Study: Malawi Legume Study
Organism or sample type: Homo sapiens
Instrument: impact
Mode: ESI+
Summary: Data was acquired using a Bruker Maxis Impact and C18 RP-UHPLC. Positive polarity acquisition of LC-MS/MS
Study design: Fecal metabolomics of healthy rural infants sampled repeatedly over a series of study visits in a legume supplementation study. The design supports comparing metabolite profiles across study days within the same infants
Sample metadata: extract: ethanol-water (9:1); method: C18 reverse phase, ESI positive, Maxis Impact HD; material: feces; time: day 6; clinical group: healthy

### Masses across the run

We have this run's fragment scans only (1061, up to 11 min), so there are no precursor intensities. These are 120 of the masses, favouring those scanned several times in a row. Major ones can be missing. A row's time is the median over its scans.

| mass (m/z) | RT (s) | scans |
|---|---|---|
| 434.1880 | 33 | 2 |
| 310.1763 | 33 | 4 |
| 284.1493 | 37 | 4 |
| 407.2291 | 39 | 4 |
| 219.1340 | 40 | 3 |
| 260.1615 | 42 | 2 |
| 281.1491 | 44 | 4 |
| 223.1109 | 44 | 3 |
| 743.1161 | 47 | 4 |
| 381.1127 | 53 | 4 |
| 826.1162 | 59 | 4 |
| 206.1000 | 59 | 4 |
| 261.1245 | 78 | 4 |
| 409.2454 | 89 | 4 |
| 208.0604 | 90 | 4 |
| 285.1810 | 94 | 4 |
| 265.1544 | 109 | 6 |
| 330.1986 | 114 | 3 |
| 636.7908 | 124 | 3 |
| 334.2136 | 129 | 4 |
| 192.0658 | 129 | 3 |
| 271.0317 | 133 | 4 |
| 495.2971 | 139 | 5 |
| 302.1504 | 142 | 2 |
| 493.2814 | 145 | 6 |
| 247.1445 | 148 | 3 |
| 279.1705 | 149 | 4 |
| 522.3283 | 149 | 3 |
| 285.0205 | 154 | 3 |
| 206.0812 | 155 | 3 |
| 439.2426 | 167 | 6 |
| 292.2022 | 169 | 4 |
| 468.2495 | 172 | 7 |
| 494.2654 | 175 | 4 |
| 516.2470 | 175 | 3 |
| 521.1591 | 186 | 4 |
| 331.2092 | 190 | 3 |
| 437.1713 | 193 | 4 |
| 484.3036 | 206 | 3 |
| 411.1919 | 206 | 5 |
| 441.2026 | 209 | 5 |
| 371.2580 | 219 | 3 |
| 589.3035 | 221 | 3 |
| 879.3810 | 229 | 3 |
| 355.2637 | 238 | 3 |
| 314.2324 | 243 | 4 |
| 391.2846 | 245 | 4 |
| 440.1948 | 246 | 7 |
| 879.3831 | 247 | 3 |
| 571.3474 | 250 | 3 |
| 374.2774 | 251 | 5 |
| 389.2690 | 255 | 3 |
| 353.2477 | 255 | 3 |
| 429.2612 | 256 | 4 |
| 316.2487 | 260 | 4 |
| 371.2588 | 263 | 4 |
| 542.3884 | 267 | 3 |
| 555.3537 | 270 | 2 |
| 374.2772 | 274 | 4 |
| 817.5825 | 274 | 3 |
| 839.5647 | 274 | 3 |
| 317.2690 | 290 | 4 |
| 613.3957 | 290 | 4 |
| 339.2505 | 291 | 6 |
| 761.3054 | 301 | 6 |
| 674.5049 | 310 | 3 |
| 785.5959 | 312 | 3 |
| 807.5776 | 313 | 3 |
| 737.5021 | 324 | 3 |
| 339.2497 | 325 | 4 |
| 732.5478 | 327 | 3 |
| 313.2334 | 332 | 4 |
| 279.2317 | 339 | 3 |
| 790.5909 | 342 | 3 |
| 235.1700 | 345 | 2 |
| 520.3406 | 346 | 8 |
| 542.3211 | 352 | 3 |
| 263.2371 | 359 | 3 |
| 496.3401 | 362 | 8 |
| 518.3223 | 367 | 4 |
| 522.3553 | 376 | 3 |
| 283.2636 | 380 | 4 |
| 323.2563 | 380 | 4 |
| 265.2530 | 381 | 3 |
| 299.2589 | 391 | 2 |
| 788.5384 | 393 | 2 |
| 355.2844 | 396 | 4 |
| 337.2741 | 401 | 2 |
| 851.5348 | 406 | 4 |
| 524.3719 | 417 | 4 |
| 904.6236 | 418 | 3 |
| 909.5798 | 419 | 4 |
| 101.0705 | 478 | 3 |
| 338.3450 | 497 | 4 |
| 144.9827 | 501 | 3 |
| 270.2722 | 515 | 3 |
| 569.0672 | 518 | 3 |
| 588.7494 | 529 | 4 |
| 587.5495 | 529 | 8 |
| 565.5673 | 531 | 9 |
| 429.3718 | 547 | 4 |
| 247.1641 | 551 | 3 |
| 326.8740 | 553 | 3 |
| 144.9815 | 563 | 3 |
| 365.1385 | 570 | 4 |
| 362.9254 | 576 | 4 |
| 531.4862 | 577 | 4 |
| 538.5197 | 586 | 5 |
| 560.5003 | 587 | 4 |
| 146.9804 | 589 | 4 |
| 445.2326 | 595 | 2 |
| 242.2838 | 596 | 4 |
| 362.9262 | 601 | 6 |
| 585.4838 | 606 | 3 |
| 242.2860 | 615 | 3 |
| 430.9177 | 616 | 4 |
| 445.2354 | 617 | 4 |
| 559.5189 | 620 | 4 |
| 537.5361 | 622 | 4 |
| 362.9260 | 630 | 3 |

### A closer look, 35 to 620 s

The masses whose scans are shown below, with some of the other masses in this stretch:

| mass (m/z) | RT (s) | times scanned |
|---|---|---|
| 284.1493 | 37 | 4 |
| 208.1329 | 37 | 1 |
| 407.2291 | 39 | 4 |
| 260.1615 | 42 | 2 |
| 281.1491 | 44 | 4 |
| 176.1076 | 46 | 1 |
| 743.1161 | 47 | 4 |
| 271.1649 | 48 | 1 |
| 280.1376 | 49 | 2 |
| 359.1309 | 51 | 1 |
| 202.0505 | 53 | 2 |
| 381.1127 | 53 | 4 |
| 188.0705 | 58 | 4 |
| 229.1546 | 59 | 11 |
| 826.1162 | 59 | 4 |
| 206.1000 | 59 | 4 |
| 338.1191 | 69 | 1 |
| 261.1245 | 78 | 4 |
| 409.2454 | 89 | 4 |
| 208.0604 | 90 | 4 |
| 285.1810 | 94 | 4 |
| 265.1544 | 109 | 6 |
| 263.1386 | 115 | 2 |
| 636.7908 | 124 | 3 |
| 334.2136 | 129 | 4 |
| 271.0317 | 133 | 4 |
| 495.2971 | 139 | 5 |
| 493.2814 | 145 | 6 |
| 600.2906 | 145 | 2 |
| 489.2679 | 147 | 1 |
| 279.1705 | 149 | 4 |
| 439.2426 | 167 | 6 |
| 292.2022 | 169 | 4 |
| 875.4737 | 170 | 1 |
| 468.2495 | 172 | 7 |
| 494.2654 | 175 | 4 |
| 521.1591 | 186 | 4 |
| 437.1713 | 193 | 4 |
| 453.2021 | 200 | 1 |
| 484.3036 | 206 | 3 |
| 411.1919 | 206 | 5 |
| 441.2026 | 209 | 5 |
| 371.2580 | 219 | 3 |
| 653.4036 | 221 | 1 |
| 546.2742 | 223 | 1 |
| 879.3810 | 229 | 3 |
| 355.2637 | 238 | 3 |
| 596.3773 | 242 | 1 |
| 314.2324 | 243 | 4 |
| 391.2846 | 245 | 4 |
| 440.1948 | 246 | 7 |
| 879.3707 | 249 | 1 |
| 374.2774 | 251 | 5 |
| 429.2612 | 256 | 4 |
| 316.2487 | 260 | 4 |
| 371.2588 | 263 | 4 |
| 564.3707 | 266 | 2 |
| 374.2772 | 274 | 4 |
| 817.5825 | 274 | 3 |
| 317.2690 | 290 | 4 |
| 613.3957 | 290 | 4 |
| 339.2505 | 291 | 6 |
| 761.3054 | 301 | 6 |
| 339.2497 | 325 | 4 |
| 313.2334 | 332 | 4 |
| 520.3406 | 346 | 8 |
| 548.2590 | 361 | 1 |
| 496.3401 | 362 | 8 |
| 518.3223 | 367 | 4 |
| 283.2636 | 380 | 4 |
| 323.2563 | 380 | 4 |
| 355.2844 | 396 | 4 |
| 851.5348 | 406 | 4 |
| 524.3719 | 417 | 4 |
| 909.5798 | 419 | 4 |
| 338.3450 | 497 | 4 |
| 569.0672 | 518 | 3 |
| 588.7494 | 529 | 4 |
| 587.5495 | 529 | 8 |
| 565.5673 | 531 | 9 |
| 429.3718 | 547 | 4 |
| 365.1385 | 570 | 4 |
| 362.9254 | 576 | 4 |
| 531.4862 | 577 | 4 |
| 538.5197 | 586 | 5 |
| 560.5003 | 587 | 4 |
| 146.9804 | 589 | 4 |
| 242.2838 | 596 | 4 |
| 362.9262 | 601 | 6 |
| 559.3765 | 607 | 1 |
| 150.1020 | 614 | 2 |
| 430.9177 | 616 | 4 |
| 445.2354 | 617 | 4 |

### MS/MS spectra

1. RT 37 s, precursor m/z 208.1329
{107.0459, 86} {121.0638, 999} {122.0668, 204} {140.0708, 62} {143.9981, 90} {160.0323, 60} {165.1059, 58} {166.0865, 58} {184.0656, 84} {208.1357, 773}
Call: Candidate ion formulas, none certain: C12H18NO2+, score 0.14.

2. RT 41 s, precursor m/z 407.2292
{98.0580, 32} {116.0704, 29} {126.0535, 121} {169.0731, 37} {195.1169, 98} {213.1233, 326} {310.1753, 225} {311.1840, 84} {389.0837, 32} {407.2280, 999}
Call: Ion C20H31N4O5+, likely [M+H]+ of C20H30N4O5; structure open. Confidence 0.74.
Chance of each structure for C20H30N4O5 [M+H]+: O=C(OC(=O)C1CCCN1C(=O)C1CCCN1)C1CCCN1C(=O)C1CCCN1: 0.18; O=C(O)C1CCCN1C(=O)C1CCCN1C(=O)C1CCCN1C(=O)C1CCCN1 (in silico): 0.11; CC(O)C1C(=O)N2CCCC2C(=O)N2CCCC2C(=O)NC2(C(C)C)CN1C2=O: 0.08; other: 0.63
Peak formulas, by exact mass: 116.0704 C5H10NO2+; 126.0535 C4H6N4O+•; 195.1169 C15H15+; 213.1233 C10H17N2O3+; 310.1753 C15H24N3O4+ (loss of C5H7NO); 407.2280 C20H31N4O5+ precursor

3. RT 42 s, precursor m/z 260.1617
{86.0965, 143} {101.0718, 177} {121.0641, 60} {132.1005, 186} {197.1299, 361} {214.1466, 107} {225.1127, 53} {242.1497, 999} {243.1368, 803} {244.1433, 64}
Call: Ion C11H22N3O4+, likely [M+H]+ of C11H21N3O4; structure open. A better scan would help confirm this. Confidence 0.72.
Chance of each structure for C11H18N2O4 [M+NH4]+: Pyroglutamylleucine, CC(C)CC(NC(=O)C1CCC(=O)N1)C(=O)O: 0.18; other: 0.82
Peak formulas, by exact mass: 86.0965 C5H12N+; 101.0718 C4H9N2O+; 121.0641 C8H9O+; 132.1005 C6H14NO2+; 242.1497 C11H20N3O3+ (loss of H2O)

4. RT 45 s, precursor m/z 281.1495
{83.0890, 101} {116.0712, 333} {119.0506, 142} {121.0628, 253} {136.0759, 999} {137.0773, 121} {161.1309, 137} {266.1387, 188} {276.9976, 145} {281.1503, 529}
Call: Ion C14H21N2O4+, likely [M+H]+ of C14H20N2O4; structure open. Confidence 0.88.
Peak formulas, by exact mass: 116.0712 C5H10NO2+; 136.0759 C8H10NO+; 281.1503 C14H21N2O4+ precursor

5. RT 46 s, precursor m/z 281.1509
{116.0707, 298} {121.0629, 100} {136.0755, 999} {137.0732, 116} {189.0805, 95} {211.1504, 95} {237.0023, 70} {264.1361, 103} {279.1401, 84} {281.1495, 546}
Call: Tentative composition C14H21N2O4+. Confidence 0.68.
Peak formulas, by exact mass: 116.0707 C5H10NO2+; 136.0755 C8H10NO+; 281.1495 C14H21N2O4+ precursor

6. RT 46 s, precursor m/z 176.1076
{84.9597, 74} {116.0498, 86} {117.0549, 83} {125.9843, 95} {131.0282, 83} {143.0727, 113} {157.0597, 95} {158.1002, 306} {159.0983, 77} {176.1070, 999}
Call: Tentative composition C11H14NO+.

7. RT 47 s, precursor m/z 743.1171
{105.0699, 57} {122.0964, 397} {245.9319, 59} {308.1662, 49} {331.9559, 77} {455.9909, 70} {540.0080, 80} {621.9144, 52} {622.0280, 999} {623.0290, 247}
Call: Fragments with one fitting formula: 122.0964 C8H12N+, 105.0699 C8H9+.

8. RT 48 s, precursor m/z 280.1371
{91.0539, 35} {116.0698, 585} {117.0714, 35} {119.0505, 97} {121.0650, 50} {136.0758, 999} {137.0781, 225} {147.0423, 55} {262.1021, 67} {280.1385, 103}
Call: Candidate ion formulas, none certain: C15H22NO2S+, score 0.28; C11H22NO7+, score 0.10. Fragments with one fitting formula: 116.0698 C5H10NO2+.

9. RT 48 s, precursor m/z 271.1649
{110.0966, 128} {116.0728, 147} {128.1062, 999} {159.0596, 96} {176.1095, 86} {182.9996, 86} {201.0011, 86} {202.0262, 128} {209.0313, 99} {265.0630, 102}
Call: Ion C13H23N2O4+, likely [M+H]+ of C13H22N2O4; structure open. A better scan would help confirm this. Confidence 0.77.
Peak formulas, by exact mass: 110.0966 C7H12N+; 128.1062 C7H14NO+

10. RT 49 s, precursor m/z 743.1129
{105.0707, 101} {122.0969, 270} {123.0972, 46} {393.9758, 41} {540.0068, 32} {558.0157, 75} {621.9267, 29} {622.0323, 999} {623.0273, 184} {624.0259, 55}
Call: Fragments with one fitting formula: 122.0969 C8H12N+, 105.0707 C8H9+.

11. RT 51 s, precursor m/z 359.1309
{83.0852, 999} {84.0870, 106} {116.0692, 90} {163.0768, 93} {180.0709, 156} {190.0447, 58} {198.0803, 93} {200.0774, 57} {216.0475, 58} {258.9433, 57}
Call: Tentatively Cyclamate, O=S(=O)(O)NC1CCCCC1 (C6H13NO3S, [2M+H]+). This ion alone may not settle the call. Confidence 0.51.
Peak formulas, by exact mass: 83.0852 C6H11+; 180.0709 C9H12N2S+•; 198.0803 C6H16NO4S+

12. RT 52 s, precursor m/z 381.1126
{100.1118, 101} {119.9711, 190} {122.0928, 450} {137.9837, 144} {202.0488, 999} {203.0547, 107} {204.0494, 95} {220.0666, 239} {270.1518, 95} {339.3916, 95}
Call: Appears at about the same time as scan 11, and together they fit one molecule, C6H13NO3S, as [2M+H]+ there and [2M+Na]+ here. Without that clue: Tentative composition C17H21N2O6S+. Confidence 0.58.
Peak formulas, by exact mass: 100.1118 C6H14N+; 202.0488 C11H8NO3+; 204.0494 C7H10NO6+; 220.0666 C11H12N2OS+•

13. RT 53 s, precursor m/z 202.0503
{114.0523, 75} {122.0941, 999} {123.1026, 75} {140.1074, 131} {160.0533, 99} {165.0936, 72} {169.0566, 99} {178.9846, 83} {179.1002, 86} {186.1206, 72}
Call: Tentatively Cyclamate, O=S(=O)(O)NC1CCCCC1 (C6H13NO3S, [M+Na]+). Confidence 0.67.
Chance of each structure for C6H13NO3S [M+Na]+: Cyclamate, O=S(=O)(O)NC1CCCCC1: 0.67; other: 0.33
Peak formulas, by exact mass: 114.0523 C3H9NNaO2+ (loss of C3H4OS); 122.0941 C6H13NNa+ (loss of SO3)

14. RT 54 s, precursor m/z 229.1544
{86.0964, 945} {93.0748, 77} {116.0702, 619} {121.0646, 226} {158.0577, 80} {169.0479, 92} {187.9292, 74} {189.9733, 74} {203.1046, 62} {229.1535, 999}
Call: Ion C11H21N2O3+, likely [M+H]+ of C11H20N2O3; structure open. Confidence 0.71. Class: Carboxylic acids and derivatives.
Chance of each structure for C11H20N2O3 [M+H]+: Leucylproline, CC(C)CC(N)C(=O)N1CCCC1C(=O)O: 0.23; H-Ile-Pro-OH, CCC(C)C(N)C(=O)N1CCCC1C(=O)O: 0.14; other: 0.63
Peak formulas, by exact mass: 86.0964 C5H12N+; 116.0702 C5H10NO2+; 121.0646 C8H9O+; 229.1535 C11H21N2O3+ precursor

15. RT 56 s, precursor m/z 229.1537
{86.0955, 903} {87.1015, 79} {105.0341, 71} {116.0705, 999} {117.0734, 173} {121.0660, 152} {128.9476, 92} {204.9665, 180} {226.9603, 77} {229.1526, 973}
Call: Ion C11H21N2O3+, likely [M+H]+ of C11H20N2O3; structure open. Confidence 0.84. Class: Carboxylic acids and derivatives. A better scan would help confirm this.
Chance of each structure for C11H20N2O3 [M+H]+: H-Ile-Pro-OH, CCC(C)C(N)C(=O)N1CCCC1C(=O)O: 0.08; Leucylproline, CC(C)CC(N)C(=O)N1CCCC1C(=O)O: 0.07; other: 0.85
Peak formulas, by exact mass: 86.0955 C5H12N+; 105.0341 C7H5O+; 116.0705 C5H10NO2+; 229.1526 C11H21N2O3+ precursor

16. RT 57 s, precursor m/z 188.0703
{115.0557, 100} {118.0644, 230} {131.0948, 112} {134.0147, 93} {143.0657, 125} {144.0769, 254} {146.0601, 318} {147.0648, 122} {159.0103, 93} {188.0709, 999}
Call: Ion formula C11H10NO2+; adduct and structure open.

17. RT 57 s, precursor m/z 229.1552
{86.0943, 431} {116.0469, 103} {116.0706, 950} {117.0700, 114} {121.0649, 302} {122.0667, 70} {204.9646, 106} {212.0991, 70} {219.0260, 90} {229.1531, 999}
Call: Ion C11H21N2O3+, likely [M+H]+ of C11H20N2O3; structure open. Confidence 0.85. Class: Carboxylic acids and derivatives.
Chance of each structure for C11H20N2O3 [M+H]+: H-Ile-Pro-OH, CCC(C)C(N)C(=O)N1CCCC1C(=O)O: 0.13; Leucylproline, CC(C)CC(N)C(=O)N1CCCC1C(=O)O: 0.10; other: 0.77
Peak formulas, by exact mass: 116.0706 C5H10NO2+; 117.0700 C9H9+; 121.0649 C8H9O+; 229.1531 C11H21N2O3+ precursor

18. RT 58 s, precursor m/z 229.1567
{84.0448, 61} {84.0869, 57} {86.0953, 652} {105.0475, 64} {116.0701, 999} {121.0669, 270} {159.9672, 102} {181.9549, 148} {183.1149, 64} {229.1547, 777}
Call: Ion C11H21N2O3+, likely [M+H]+ of C11H20N2O3; structure open. A better scan would help confirm this. Confidence 0.81.
Chance of each structure for C11H20N2O3 [M+H]+: H-Ile-Pro-OH, CCC(C)C(N)C(=O)N1CCCC1C(=O)O: 0.12; Leucylproline, CC(C)CC(N)C(=O)N1CCCC1C(=O)O: 0.07; other: 0.81
Peak formulas, by exact mass: 84.0448 C4H6NO+; 86.0953 C5H12N+; 116.0701 C5H10NO2+; 229.1547 C11H21N2O3+ precursor

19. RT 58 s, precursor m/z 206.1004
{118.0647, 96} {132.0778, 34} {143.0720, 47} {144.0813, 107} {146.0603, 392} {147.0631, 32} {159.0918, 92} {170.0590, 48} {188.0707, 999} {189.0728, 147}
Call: Fragments with one fitting formula: 144.0813 C10H10N+, 118.0647 C8H8N+.

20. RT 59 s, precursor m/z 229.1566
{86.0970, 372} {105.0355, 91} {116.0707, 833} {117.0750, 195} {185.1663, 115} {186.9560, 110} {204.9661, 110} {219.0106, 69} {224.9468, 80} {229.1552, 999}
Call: Ion C11H21N2O3+, likely [M+H]+ of C11H20N2O3; structure open. Confidence 0.89. Class: Carboxylic acids and derivatives. A better scan would help confirm this.
Chance of each structure for C11H20N2O3 [M+H]+: H-Ile-Pro-OH, CCC(C)C(N)C(=O)N1CCCC1C(=O)O: 0.16; Leucylproline, CC(C)CC(N)C(=O)N1CCCC1C(=O)O: 0.11; other: 0.73
Peak formulas, by exact mass: 86.0970 C5H12N+; 116.0707 C5H10NO2+; 229.1552 C11H21N2O3+ precursor

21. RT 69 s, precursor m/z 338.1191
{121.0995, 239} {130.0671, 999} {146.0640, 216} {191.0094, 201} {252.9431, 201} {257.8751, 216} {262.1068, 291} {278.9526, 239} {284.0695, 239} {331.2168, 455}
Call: No annotation.

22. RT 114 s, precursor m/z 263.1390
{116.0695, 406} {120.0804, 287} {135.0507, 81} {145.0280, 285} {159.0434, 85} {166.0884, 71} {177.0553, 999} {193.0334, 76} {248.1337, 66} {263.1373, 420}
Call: Ion C14H19N2O3+, likely [M+H]+ of C14H18N2O3; structure open. Confidence 0.81.
Peak formulas, by exact mass: 116.0695 C5H10NO2+; 120.0804 C8H10N+; 145.0280 C9H5O2+; 159.0434 C10H7O2+; 177.0553 C10H9O3+ (loss of C4H10N2); 263.1373 C14H19N2O3+ precursor

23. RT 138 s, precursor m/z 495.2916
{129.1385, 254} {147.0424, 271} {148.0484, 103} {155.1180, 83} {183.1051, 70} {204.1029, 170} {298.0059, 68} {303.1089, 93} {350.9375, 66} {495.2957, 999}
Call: Fragments with one fitting formula: 129.1385 C7H17N2+.

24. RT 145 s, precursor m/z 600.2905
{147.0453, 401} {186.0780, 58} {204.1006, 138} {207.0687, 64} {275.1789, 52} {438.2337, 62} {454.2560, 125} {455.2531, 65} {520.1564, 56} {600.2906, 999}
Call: Tentative composition C31H42N3O9+. A better scan would help confirm this.

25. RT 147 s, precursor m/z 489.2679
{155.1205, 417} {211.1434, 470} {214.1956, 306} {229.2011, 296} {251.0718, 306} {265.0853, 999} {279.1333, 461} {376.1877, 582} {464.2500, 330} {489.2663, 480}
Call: No annotation.

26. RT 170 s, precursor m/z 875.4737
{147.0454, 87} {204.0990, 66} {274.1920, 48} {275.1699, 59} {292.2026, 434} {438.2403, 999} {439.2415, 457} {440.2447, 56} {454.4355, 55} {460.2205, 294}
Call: [2M+H]+ of C25H31N3O4; a weak lead is Dicoumaroyl Spermidine, O=C(C=Cc1ccc(O)cc1)NCCCCNCCCNC(=O)C=Cc1ccc(O)cc1 or something close to it. This ion alone may not settle the call. Confidence 0.53.
Peak formulas, by exact mass: 274.1920 C16H24N3O+; 275.1699 C11H23N4O4+; 292.2026 C16H26N3O2+

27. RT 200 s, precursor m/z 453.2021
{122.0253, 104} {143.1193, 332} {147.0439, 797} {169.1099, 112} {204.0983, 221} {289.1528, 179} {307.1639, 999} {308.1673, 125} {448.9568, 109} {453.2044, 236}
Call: Ion C25H29N2O6+, likely [M+H]+ of C25H28N2O6; structure open. Confidence 0.75.
Peak formulas, by exact mass: 147.0439 C9H7O2+; 289.1528 C16H21N2O3+; 307.1639 C16H23N2O4+; 453.2044 C25H29N2O6+ precursor

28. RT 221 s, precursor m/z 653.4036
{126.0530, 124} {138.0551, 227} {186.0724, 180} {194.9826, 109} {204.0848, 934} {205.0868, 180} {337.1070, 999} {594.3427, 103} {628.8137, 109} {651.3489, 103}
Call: Tentative composition C34H57N2O10+. A better scan would help confirm this.

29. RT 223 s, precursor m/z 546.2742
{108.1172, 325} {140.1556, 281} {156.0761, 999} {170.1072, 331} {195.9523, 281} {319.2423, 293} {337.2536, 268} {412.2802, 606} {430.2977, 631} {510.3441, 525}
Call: Ion formula C26H44NO9S+; adduct and structure open. A better scan would help confirm this.

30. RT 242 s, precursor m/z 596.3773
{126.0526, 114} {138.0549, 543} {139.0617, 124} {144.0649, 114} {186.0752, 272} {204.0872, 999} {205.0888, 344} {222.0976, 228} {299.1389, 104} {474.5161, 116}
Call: Tentative composition C32H54NO9+. Confidence 0.58.
Chance of each structure for C32H53NO9 [M+H]+: CC(=O)NC1C(OC2CCC3(C)C(C2)CC(O)C2C3CCC3(C)C(C(C)CCC(=O)O)CCC23)OC(CO)C(O)C1O: 0.19; CC(=O)NC1C(OC2CCC3(C)C(CCC4C3CC(O)C3(C)C(C(C)CCC(=O)O)CCC43)C2)OC(CO)C(O)C1O: 0.14; CC(=O)NC1C(OC2CCC3(C)C(C2)C(O)CC2C4CCC(C(C)CCC(=O)O)C4(C)CCC23)OC(CO)C(O)C1O: 0.11; CC(=O)NC1C(OC2CC3C4CCC(C(C)CCC(=O)O)C4(C)CCC3C3(C)CCC(O)CC23)OC(CO)C(O)C1O: 0.05; CC(=O)NC1C(OC2CC3CC(O)CCC3(C)C3CCC4(C)C(C(C)CCC(=O)O)CCC4C23)OC(CO)C(O)C1O: 0.04; other: 0.47
Peak formulas, by exact mass: 138.0549 C7H8NO2+; 139.0617 C7H9NO2+•; 144.0649 C6H10NO3+; 186.0752 C8H12NO4+; 204.0872 C8H14NO5+; 222.0976 C8H16NO6+

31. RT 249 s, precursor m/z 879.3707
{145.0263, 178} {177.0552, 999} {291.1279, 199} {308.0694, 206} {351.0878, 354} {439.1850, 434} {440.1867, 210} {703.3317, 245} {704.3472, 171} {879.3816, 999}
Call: Tentative composition C44H55N4O15+. A better scan would help confirm this. Confidence 0.72.
Peak formulas, by exact mass: 177.0552 C10H9O3+; 291.1279 C10H19N4O6+

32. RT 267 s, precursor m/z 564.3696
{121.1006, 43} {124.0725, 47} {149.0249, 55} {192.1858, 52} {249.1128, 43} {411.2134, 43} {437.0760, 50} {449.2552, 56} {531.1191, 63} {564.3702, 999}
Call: Ion formula C30H55NNaO5S+; adduct and structure open. This ion alone may not settle the call.

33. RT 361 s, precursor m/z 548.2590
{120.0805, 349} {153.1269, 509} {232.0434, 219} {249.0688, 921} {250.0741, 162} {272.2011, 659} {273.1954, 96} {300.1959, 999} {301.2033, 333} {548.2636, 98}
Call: Fragments with one fitting formula: 120.0805 C8H10N+.

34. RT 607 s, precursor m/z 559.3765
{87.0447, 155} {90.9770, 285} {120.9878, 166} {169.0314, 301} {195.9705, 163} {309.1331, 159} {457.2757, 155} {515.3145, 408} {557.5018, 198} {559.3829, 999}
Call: Fragments with one fitting formula: 87.0447 C4H7O2+.

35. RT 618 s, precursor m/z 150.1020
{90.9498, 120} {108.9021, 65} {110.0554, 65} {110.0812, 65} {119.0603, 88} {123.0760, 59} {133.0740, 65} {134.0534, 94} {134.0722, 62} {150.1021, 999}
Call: Tentative composition C8H12N3+. A better scan would help confirm this.

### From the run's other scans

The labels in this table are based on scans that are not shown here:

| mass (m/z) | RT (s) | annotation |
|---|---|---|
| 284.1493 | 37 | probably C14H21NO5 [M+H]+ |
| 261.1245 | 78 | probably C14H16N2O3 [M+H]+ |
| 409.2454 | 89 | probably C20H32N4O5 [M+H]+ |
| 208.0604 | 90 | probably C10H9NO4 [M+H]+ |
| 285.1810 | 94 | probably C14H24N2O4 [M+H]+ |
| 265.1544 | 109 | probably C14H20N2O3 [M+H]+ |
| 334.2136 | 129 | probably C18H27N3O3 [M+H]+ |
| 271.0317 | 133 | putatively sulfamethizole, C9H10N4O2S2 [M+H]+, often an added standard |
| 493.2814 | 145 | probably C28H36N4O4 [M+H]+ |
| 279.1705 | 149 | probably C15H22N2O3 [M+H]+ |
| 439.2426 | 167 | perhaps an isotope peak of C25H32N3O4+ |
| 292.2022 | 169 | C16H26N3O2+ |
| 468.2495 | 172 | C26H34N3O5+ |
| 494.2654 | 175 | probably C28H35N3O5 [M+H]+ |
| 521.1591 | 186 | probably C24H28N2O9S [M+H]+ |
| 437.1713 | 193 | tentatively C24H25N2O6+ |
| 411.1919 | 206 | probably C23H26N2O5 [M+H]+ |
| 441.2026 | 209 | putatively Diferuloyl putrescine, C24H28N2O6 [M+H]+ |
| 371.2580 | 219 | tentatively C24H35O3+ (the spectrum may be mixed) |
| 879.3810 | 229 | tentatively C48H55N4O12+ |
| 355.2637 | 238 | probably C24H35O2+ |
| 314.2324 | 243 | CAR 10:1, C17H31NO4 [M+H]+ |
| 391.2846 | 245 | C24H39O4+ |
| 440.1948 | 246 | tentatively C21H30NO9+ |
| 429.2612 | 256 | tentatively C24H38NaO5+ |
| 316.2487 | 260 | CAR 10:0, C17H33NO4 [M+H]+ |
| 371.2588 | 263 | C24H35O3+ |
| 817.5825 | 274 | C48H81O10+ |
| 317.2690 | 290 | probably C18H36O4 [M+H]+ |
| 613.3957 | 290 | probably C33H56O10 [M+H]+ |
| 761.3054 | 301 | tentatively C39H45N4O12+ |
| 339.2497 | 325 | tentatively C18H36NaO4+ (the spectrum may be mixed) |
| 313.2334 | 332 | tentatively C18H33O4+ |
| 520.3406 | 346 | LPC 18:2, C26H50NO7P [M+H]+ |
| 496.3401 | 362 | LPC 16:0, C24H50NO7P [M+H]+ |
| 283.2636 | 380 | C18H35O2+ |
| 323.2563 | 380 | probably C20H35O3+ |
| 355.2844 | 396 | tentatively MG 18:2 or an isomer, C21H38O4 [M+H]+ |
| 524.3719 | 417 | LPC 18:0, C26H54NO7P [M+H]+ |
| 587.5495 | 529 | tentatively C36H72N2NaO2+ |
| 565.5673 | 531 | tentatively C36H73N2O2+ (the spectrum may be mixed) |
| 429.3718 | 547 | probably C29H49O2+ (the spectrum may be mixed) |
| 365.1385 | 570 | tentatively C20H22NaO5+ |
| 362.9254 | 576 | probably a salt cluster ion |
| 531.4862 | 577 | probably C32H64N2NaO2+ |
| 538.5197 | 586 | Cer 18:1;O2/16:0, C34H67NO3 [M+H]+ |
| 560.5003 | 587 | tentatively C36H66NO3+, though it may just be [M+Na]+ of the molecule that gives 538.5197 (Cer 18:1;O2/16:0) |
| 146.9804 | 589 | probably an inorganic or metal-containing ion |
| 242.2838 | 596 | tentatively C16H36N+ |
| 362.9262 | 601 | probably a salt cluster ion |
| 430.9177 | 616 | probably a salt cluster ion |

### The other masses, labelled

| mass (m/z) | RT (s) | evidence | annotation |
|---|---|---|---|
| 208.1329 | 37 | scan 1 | no label |
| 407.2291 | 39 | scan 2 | probably C20H30N4O5 [M+H]+ |
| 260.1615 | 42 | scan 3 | probably C11H21N3O4 [M+H]+ |
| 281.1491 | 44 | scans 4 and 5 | probably C14H20N2O4 [M+H]+ |
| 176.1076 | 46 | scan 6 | tentatively C11H14NO+ |
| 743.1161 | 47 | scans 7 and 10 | no label |
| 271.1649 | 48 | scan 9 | probably C13H22N2O4 [M+H]+ |
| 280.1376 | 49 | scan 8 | no label |
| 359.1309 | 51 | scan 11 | tentatively Cyclamate, C6H13NO3S [2M+H]+ |
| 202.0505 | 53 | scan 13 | tentatively Cyclamate, C6H13NO3S [M+Na]+ |
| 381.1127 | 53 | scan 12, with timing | tentatively C17H21N2O6S+, though it may just be [2M+Na]+ of the molecule that gives 202.0505 (tentatively Cyclamate) |
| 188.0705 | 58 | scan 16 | probably C11H10NO2+ |
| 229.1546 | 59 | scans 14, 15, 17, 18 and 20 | probably C11H20N2O3 [M+H]+ |
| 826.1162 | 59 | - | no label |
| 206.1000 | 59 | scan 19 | no label |
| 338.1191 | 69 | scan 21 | no label |
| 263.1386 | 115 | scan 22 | probably C14H18N2O3 [M+H]+ |
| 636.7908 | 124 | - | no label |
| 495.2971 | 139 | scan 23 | no label |
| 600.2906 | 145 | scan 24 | tentatively C31H42N3O9+ |
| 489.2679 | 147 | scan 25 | no label |
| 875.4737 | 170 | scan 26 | tentatively Dicoumaroyl Spermidine or an isomer, C25H31N3O4 [2M+H]+ |
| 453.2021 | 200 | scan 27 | probably C25H28N2O6 [M+H]+ |
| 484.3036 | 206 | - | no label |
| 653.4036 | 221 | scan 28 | tentatively C34H57N2O10+ |
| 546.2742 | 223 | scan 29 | probably C26H44NO9S+ |
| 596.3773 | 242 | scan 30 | tentatively C32H54NO9+ |
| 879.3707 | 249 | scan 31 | tentatively C44H55N4O15+ |
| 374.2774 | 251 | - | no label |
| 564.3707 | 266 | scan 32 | probably C30H55NNaO5S+ |
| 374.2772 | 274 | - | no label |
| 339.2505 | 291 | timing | probably [M+Na]+ of the molecule that gives 317.2690 (C18H36O4) |
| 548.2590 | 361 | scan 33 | no label |
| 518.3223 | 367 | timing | probably [M+Na]+ of the molecule that gives 496.3401 (LPC 16:0) |
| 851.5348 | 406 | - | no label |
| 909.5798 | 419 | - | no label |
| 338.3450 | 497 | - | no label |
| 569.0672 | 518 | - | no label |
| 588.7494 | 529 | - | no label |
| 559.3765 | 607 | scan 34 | no label |
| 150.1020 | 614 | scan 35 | tentatively C8H12N3+ |
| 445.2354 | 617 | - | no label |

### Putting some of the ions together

- At 290 s, 2 masses probably come from one molecule, C18H36O4: 317.2690 [M+H]+ and 339.2505 [M+Na]+.
- At 362 s, 2 masses probably come from one molecule, LPC 16:0 (C24H50NO7P): 496.3401 [M+H]+ and 518.3223 [M+Na]+.